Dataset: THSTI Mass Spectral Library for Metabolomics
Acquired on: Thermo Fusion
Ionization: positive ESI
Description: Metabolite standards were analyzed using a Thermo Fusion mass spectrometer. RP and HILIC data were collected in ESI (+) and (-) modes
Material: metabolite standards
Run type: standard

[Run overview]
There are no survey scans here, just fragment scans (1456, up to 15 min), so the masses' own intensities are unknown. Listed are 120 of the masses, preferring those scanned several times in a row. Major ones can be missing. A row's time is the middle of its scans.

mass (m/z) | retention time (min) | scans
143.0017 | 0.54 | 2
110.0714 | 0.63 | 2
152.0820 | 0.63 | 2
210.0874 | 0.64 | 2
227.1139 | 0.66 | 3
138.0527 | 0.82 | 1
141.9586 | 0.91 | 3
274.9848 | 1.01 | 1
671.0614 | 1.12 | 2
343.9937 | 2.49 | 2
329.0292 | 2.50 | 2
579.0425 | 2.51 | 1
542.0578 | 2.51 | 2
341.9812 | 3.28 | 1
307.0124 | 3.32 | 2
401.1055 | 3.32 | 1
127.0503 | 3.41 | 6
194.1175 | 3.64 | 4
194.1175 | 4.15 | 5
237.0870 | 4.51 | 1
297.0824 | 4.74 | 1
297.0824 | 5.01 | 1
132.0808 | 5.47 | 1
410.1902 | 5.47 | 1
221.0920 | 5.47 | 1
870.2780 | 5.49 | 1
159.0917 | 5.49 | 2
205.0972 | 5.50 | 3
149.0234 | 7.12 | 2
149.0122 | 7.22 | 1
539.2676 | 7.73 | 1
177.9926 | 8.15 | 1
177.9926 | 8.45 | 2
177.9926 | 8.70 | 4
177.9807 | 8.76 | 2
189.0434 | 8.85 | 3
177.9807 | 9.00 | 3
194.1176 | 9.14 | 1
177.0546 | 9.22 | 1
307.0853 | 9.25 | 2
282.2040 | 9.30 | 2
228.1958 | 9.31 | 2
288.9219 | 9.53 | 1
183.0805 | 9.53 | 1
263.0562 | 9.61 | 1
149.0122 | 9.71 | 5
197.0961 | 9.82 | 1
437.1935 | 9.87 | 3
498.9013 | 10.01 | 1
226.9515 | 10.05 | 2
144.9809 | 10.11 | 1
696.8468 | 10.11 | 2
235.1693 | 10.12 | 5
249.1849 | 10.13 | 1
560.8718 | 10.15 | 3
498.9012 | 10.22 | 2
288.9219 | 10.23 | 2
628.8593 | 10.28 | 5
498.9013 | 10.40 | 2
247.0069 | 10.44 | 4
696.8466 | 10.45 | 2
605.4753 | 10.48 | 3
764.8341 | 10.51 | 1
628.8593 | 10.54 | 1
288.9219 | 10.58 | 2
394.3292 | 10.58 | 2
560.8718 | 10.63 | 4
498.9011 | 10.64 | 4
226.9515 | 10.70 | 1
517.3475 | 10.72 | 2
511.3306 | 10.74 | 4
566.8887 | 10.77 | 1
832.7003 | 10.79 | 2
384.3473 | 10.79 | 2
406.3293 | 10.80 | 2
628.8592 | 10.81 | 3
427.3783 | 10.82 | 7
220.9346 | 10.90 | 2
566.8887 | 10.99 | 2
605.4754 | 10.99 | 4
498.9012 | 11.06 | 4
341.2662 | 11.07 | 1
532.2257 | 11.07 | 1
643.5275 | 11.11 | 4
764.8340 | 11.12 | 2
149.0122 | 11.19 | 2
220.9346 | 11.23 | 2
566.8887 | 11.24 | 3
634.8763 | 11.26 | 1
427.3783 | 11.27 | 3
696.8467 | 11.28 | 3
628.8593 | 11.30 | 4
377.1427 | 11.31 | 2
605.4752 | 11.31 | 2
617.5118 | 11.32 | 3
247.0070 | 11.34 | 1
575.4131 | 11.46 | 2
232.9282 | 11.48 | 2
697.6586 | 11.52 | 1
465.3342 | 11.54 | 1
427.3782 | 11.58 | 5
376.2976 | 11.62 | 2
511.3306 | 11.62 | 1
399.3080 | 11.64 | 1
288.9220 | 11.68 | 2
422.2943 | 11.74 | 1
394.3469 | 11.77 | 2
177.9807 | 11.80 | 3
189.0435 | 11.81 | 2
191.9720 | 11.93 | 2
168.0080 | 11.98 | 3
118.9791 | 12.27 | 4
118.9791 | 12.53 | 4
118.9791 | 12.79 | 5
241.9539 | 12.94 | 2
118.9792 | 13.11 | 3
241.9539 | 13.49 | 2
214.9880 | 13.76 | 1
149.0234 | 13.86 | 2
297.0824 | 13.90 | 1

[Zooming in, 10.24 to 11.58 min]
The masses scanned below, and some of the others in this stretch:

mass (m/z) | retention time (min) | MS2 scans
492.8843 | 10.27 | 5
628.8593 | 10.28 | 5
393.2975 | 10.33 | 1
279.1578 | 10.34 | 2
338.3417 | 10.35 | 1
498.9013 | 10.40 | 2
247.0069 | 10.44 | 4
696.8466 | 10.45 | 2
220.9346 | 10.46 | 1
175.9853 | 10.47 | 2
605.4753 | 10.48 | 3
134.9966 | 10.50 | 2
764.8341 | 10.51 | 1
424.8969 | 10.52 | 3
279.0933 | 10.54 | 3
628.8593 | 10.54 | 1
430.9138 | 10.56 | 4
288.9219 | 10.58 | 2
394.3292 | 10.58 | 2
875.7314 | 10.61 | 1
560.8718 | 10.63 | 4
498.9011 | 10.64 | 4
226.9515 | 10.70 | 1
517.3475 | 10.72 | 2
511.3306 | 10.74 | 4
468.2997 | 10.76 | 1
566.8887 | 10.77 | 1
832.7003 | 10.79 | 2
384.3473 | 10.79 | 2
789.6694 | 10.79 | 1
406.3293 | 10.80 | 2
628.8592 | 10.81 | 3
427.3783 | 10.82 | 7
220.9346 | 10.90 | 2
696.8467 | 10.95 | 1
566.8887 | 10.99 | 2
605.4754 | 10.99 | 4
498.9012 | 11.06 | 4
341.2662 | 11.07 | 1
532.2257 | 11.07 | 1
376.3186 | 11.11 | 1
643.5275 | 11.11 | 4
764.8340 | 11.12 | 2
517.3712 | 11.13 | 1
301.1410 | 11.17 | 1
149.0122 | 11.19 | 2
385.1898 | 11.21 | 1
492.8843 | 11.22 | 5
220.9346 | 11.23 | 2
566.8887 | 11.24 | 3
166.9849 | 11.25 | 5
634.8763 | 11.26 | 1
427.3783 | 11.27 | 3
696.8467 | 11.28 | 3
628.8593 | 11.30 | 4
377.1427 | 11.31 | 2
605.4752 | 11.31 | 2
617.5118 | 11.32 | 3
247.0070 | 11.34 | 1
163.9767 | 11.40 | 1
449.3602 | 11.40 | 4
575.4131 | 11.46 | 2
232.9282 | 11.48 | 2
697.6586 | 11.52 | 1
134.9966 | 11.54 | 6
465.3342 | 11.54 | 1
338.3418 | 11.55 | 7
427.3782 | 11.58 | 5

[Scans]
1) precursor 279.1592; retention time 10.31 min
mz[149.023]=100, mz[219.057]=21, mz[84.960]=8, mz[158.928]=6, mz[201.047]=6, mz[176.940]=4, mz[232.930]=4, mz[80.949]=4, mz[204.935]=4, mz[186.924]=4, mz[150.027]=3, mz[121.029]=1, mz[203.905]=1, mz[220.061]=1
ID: C16H23O4+; most likely C16H22O4 as [M+H]+. No structure assigned. Confidence 0.99. Class: Benzene and substituted derivatives.
Assigned peaks:
149.023 C8H5O3+

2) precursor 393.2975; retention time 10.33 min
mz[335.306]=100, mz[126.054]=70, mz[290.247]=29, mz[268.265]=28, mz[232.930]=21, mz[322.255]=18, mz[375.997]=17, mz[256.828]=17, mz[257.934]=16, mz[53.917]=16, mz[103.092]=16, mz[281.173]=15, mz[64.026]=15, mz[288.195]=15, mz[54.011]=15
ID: Not annotated.

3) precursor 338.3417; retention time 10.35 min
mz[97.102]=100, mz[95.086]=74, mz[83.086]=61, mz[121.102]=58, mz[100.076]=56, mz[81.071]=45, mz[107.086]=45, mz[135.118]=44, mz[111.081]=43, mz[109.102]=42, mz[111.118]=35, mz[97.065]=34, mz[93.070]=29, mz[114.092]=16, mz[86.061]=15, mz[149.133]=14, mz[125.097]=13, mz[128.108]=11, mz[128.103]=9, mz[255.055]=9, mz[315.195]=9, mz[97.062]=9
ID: C22H44NO+; most likely C22H43NO as [M+H]+. No structure assigned. Confidence 0.91. Class: Fatty Acyls.
Assigned peaks:
149.133 C11H17+
135.118 C10H15+
128.108 C7H14NO+
125.097 C8H13O+
121.102 C9H13+
114.092 C6H12NO+
111.118 C8H15+
111.081 C7H11O+
109.102 C8H13+
107.086 C8H11+
100.076 C5H10NO+
97.102 C7H13+
97.065 C6H9O+
95.086 C7H11+
93.070 C7H9+
86.061 C4H8NO+
83.086 C6H11+
81.071 C6H9+

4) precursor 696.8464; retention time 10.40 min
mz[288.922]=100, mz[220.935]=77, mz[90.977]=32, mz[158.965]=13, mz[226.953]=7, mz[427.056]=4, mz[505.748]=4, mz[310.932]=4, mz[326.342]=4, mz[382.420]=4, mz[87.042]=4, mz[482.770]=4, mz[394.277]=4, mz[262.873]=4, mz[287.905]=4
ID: Reads as inorganic or metal-containing ion. Confidence 0.80.

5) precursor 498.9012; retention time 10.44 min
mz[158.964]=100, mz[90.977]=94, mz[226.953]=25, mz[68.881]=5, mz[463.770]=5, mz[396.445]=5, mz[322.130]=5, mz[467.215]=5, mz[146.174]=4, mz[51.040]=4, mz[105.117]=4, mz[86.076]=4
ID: Reads as salt cluster ion. Confidence 0.96.

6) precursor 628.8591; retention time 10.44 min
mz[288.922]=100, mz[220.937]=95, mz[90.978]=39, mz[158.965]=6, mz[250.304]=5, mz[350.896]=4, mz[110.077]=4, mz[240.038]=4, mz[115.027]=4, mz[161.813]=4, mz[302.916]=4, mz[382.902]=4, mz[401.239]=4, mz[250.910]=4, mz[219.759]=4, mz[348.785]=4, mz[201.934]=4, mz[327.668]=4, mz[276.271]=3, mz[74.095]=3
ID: Reads as inorganic or metal-containing ion. Confidence 0.80.

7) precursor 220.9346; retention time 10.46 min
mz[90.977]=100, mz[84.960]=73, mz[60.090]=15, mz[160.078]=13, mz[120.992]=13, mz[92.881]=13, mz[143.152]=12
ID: Reads as inorganic or metal-containing ion. Confidence 0.65.

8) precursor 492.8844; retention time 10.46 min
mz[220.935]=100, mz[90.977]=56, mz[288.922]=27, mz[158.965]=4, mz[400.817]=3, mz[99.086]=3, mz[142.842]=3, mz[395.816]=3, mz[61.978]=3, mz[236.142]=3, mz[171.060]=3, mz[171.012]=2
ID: Reads as inorganic or metal-containing ion. Confidence 0.80.

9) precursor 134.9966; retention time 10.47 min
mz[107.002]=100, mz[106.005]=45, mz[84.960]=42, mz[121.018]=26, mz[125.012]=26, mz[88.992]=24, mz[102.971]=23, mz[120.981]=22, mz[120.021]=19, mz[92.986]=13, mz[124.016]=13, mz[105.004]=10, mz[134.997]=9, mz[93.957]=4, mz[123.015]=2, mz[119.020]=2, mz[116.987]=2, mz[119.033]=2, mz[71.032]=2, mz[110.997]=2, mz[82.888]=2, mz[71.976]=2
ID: Probably not a sample metabolite as such: calcium adduct ion, CaC2H7O4+. Confidence 0.91.

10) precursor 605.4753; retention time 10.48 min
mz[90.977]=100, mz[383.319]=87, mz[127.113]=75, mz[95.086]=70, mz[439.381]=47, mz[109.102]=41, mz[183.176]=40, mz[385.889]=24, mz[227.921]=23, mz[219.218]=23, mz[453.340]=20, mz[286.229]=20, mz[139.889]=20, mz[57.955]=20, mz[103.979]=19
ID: Unknown.

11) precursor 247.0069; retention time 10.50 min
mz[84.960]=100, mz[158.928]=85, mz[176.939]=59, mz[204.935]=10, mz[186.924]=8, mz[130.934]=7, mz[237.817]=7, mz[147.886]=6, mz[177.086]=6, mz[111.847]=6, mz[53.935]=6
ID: Reads as inorganic or metal-containing ion. Confidence 0.80.

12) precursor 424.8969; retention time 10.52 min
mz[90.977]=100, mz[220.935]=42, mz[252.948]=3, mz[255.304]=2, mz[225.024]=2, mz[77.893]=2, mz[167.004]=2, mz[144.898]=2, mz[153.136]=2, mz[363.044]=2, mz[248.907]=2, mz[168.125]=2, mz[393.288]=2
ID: Reads as inorganic or metal-containing ion. A better scan would help confirm this. Confidence 0.78.

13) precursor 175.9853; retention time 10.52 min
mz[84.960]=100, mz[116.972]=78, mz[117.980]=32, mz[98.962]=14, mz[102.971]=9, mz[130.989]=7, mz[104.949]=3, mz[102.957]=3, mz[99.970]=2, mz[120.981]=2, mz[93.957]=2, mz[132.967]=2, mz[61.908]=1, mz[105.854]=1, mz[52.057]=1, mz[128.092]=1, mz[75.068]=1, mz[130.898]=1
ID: Reads as inorganic or metal-containing ion. Confidence 0.80.

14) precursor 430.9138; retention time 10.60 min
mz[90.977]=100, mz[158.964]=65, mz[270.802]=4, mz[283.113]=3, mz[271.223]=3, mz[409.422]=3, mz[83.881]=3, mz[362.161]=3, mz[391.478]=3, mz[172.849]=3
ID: Reads as salt cluster ion. Confidence 0.65.

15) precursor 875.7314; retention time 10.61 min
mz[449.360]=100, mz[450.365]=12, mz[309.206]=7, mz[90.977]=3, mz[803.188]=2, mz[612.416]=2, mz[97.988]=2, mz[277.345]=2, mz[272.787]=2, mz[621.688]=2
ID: [2M+Na]+ of C26H50O4; a weak lead is 2-dodecanoyloxyethyl dodecanoate, CCCCCCCCCCCC(=O)OCCOC(=O)CCCCCCCCCCC or something close to it. Confidence 0.51. Class: Fatty Acyls. Another ion of the same compound would help confirm this.
Assigned peaks:
449.360 C26H50NaO4+
309.206 C18H29O4+

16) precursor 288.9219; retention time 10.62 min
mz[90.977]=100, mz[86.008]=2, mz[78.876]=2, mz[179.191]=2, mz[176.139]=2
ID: Reads as inorganic or metal-containing ion. Confidence 0.65.

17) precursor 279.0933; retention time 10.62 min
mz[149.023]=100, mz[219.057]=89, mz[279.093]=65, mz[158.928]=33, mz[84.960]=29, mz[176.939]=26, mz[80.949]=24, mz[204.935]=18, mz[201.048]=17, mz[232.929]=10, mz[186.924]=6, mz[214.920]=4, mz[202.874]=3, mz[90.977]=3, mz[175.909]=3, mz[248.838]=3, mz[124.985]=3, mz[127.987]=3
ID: Composition C18H16OP+; not identified further. Some main peaks are unassigned, so the spectrum may be mixed.

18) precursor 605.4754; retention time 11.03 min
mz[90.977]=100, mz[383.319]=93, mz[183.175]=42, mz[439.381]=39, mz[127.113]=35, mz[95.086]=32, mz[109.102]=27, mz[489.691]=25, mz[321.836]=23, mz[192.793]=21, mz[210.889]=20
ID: Ion formula probably C35H66NaO6+. A better scan would help confirm this.

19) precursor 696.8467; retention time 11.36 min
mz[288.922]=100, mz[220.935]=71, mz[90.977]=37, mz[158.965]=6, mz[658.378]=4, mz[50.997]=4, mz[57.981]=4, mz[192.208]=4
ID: Reads as inorganic or metal-containing ion. Confidence 0.80.

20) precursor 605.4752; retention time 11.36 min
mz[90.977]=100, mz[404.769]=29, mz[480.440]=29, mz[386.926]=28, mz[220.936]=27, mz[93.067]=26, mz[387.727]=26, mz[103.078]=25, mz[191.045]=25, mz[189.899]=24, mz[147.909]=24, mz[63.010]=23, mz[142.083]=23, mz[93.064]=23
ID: Ion formula probably C35H66NaO6+. A better scan would help confirm this. Some main peaks are unassigned, so the spectrum may be mixed.

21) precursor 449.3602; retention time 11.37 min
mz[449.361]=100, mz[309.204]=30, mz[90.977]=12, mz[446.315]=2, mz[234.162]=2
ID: Ion formula probably C26H50NaO4+. Confidence 0.59. Class: Fatty Acyls.
Structure candidates for C26H50O4 [M+Na]+, most likely first:
bis(8-methylnonyl) hexanedioate, CC(C)CCCCCCCOC(=O)CCCCC(=O)OCCCCCCCC(C)C (0.27)
not listed (0.73)
Assigned peaks:
449.361 C26H50NaO4+ (precursor)
309.204 C16H30NaO4+

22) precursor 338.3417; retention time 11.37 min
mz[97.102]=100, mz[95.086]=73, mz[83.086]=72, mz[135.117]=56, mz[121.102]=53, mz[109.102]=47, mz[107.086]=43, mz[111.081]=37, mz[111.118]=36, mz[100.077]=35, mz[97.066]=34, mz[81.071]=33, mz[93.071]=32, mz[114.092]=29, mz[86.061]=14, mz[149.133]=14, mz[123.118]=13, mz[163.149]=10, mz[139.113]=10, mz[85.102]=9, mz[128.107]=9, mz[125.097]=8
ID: C22H44NO+; most likely C22H43NO as [M+H]+. No structure assigned. Confidence 0.95.
Assigned peaks:
163.149 C12H19+
149.133 C11H17+
139.113 C9H15O+
135.117 C10H15+
128.107 C7H14NO+
125.097 C8H13O+
123.118 C9H15+
121.102 C9H13+
114.092 C6H12NO+
111.118 C8H15+
111.081 C7H11O+
109.102 C8H13+
107.086 C8H11+
100.077 C5H10NO+
97.102 C7H13+
97.066 C6H9O+
95.086 C7H11+
93.071 C7H9+
86.061 C4H8NO+
85.102 C6H13+
83.086 C6H11+
81.071 C6H9+

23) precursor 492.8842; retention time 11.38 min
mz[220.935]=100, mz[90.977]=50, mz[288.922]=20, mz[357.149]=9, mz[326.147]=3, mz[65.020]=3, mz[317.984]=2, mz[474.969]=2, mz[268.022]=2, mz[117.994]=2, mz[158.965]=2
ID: Reads as inorganic or metal-containing ion. Confidence 0.80.

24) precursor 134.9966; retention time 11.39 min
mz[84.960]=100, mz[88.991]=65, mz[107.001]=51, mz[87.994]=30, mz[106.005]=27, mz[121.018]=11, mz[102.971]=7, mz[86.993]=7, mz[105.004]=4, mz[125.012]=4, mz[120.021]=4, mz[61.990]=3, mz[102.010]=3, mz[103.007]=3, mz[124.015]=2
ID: Probably not a sample metabolite as such: calcium adduct ion, CaC2H7O4+. Confidence 0.92.

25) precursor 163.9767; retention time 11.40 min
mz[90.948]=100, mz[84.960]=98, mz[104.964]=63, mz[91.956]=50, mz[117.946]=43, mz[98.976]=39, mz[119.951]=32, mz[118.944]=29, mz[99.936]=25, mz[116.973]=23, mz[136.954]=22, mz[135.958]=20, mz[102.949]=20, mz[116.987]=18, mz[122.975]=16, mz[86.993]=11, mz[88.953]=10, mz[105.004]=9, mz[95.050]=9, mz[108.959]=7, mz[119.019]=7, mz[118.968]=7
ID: Reads as inorganic or metal-containing ion. Confidence 0.80.

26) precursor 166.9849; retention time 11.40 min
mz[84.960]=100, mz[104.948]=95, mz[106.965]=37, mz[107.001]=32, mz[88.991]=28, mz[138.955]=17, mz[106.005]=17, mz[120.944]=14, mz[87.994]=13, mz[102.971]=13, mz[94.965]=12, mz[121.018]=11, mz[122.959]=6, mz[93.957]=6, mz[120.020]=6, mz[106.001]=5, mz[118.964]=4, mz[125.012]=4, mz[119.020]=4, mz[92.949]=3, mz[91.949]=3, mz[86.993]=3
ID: Reads as inorganic or metal-containing ion. Confidence 0.80.

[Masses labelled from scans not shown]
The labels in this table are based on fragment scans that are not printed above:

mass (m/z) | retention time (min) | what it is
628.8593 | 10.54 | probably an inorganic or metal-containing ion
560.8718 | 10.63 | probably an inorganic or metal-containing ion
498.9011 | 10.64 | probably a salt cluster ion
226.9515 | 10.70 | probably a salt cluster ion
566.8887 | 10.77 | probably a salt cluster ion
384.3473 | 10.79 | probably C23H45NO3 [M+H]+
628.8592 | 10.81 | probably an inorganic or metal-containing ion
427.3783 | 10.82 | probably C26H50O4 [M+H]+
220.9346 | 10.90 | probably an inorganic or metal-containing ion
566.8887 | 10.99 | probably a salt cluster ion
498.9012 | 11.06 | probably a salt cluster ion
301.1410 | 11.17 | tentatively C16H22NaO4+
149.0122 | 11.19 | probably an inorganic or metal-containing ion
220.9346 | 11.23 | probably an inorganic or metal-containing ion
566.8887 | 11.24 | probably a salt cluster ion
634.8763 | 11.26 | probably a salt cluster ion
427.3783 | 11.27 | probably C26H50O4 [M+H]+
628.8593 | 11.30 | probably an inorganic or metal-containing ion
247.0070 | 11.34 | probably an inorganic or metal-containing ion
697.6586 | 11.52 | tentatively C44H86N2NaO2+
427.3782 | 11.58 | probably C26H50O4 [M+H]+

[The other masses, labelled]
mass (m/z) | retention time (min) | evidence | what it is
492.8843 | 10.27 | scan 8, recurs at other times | probably an inorganic or metal-containing ion (perhaps background, or a peak's tail)
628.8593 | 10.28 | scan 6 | probably an inorganic or metal-containing ion
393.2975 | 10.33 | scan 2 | unlabelled
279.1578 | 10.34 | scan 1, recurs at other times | probably C16H22O4 [M+H]+ (perhaps background, or a peak's tail)
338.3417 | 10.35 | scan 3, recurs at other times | probably C22H43NO [M+H]+ (perhaps background, or a peak's tail)
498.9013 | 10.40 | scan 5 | probably a salt cluster ion
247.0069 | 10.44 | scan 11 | probably an inorganic or metal-containing ion
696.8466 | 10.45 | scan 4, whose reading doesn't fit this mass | unlabelled
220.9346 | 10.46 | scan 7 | probably an inorganic or metal-containing ion
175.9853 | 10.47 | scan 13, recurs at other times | probably an inorganic or metal-containing ion (perhaps background, or a peak's tail)
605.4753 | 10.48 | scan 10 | unlabelled
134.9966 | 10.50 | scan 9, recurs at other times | probably a calcium adduct ion (perhaps background, or a peak's tail)
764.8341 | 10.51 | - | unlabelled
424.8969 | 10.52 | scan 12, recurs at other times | probably an inorganic or metal-containing ion (perhaps background, or a peak's tail)
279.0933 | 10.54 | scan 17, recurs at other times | probably C18H16OP+ (the spectrum may be mixed) (perhaps background, or a peak's tail)
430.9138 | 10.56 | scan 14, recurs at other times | probably a salt cluster ion (perhaps background, or a peak's tail)
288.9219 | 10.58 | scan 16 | probably an inorganic or metal-containing ion
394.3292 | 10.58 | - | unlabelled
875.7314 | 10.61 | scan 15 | tentatively 2-dodecanoyloxyethyl dodecanoate or an isomer, C26H50O4 [2M+Na]+, usually a lab contaminant
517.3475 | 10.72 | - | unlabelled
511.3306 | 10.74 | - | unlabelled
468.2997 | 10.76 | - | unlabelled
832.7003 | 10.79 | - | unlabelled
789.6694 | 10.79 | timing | probably [2M+Na]+ of the molecule that gives 384.3473 (C23H45NO3)
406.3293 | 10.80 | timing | probably [M+Na]+ of the molecule that gives 384.3473 (C23H45NO3)
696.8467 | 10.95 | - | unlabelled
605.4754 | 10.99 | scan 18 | tentatively C35H66NaO6+
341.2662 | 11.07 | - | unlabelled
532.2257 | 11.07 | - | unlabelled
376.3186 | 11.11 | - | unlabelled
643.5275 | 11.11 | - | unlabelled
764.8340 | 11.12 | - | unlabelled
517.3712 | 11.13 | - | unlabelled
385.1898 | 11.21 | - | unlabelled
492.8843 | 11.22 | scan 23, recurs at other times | probably an inorganic or metal-containing ion (perhaps background, or a peak's tail)
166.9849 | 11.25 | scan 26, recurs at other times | probably an inorganic or metal-containing ion (perhaps background, or a peak's tail)
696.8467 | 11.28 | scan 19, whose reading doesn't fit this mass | unlabelled
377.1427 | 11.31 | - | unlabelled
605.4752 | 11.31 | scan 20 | tentatively C35H66NaO6+ (the spectrum may be mixed)
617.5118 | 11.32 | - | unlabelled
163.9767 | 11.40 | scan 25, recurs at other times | probably an inorganic or metal-containing ion (perhaps background, or a peak's tail)
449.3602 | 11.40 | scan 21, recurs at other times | tentatively C26H50NaO4+ (perhaps background, or a peak's tail)
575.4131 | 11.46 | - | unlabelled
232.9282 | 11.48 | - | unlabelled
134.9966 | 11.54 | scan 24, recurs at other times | probably a calcium adduct ion (perhaps background, or a peak's tail)
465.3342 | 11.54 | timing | probably [M+K]+ of the molecule that gives 427.3782 (C26H50O4)
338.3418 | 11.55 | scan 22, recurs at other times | probably C22H43NO [M+H]+ (perhaps background, or a peak's tail)

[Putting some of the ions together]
- At 10.79 min, 3 masses probably come from one molecule, C23H45NO3: 384.3473 [M+H]+, 406.3293 [M+Na]+ and 789.6694 [2M+Na]+.
- At 11.58 min, 2 masses probably come from one molecule, C26H50O4: 427.3782 [M+H]+ and 465.3342 [M+K]+.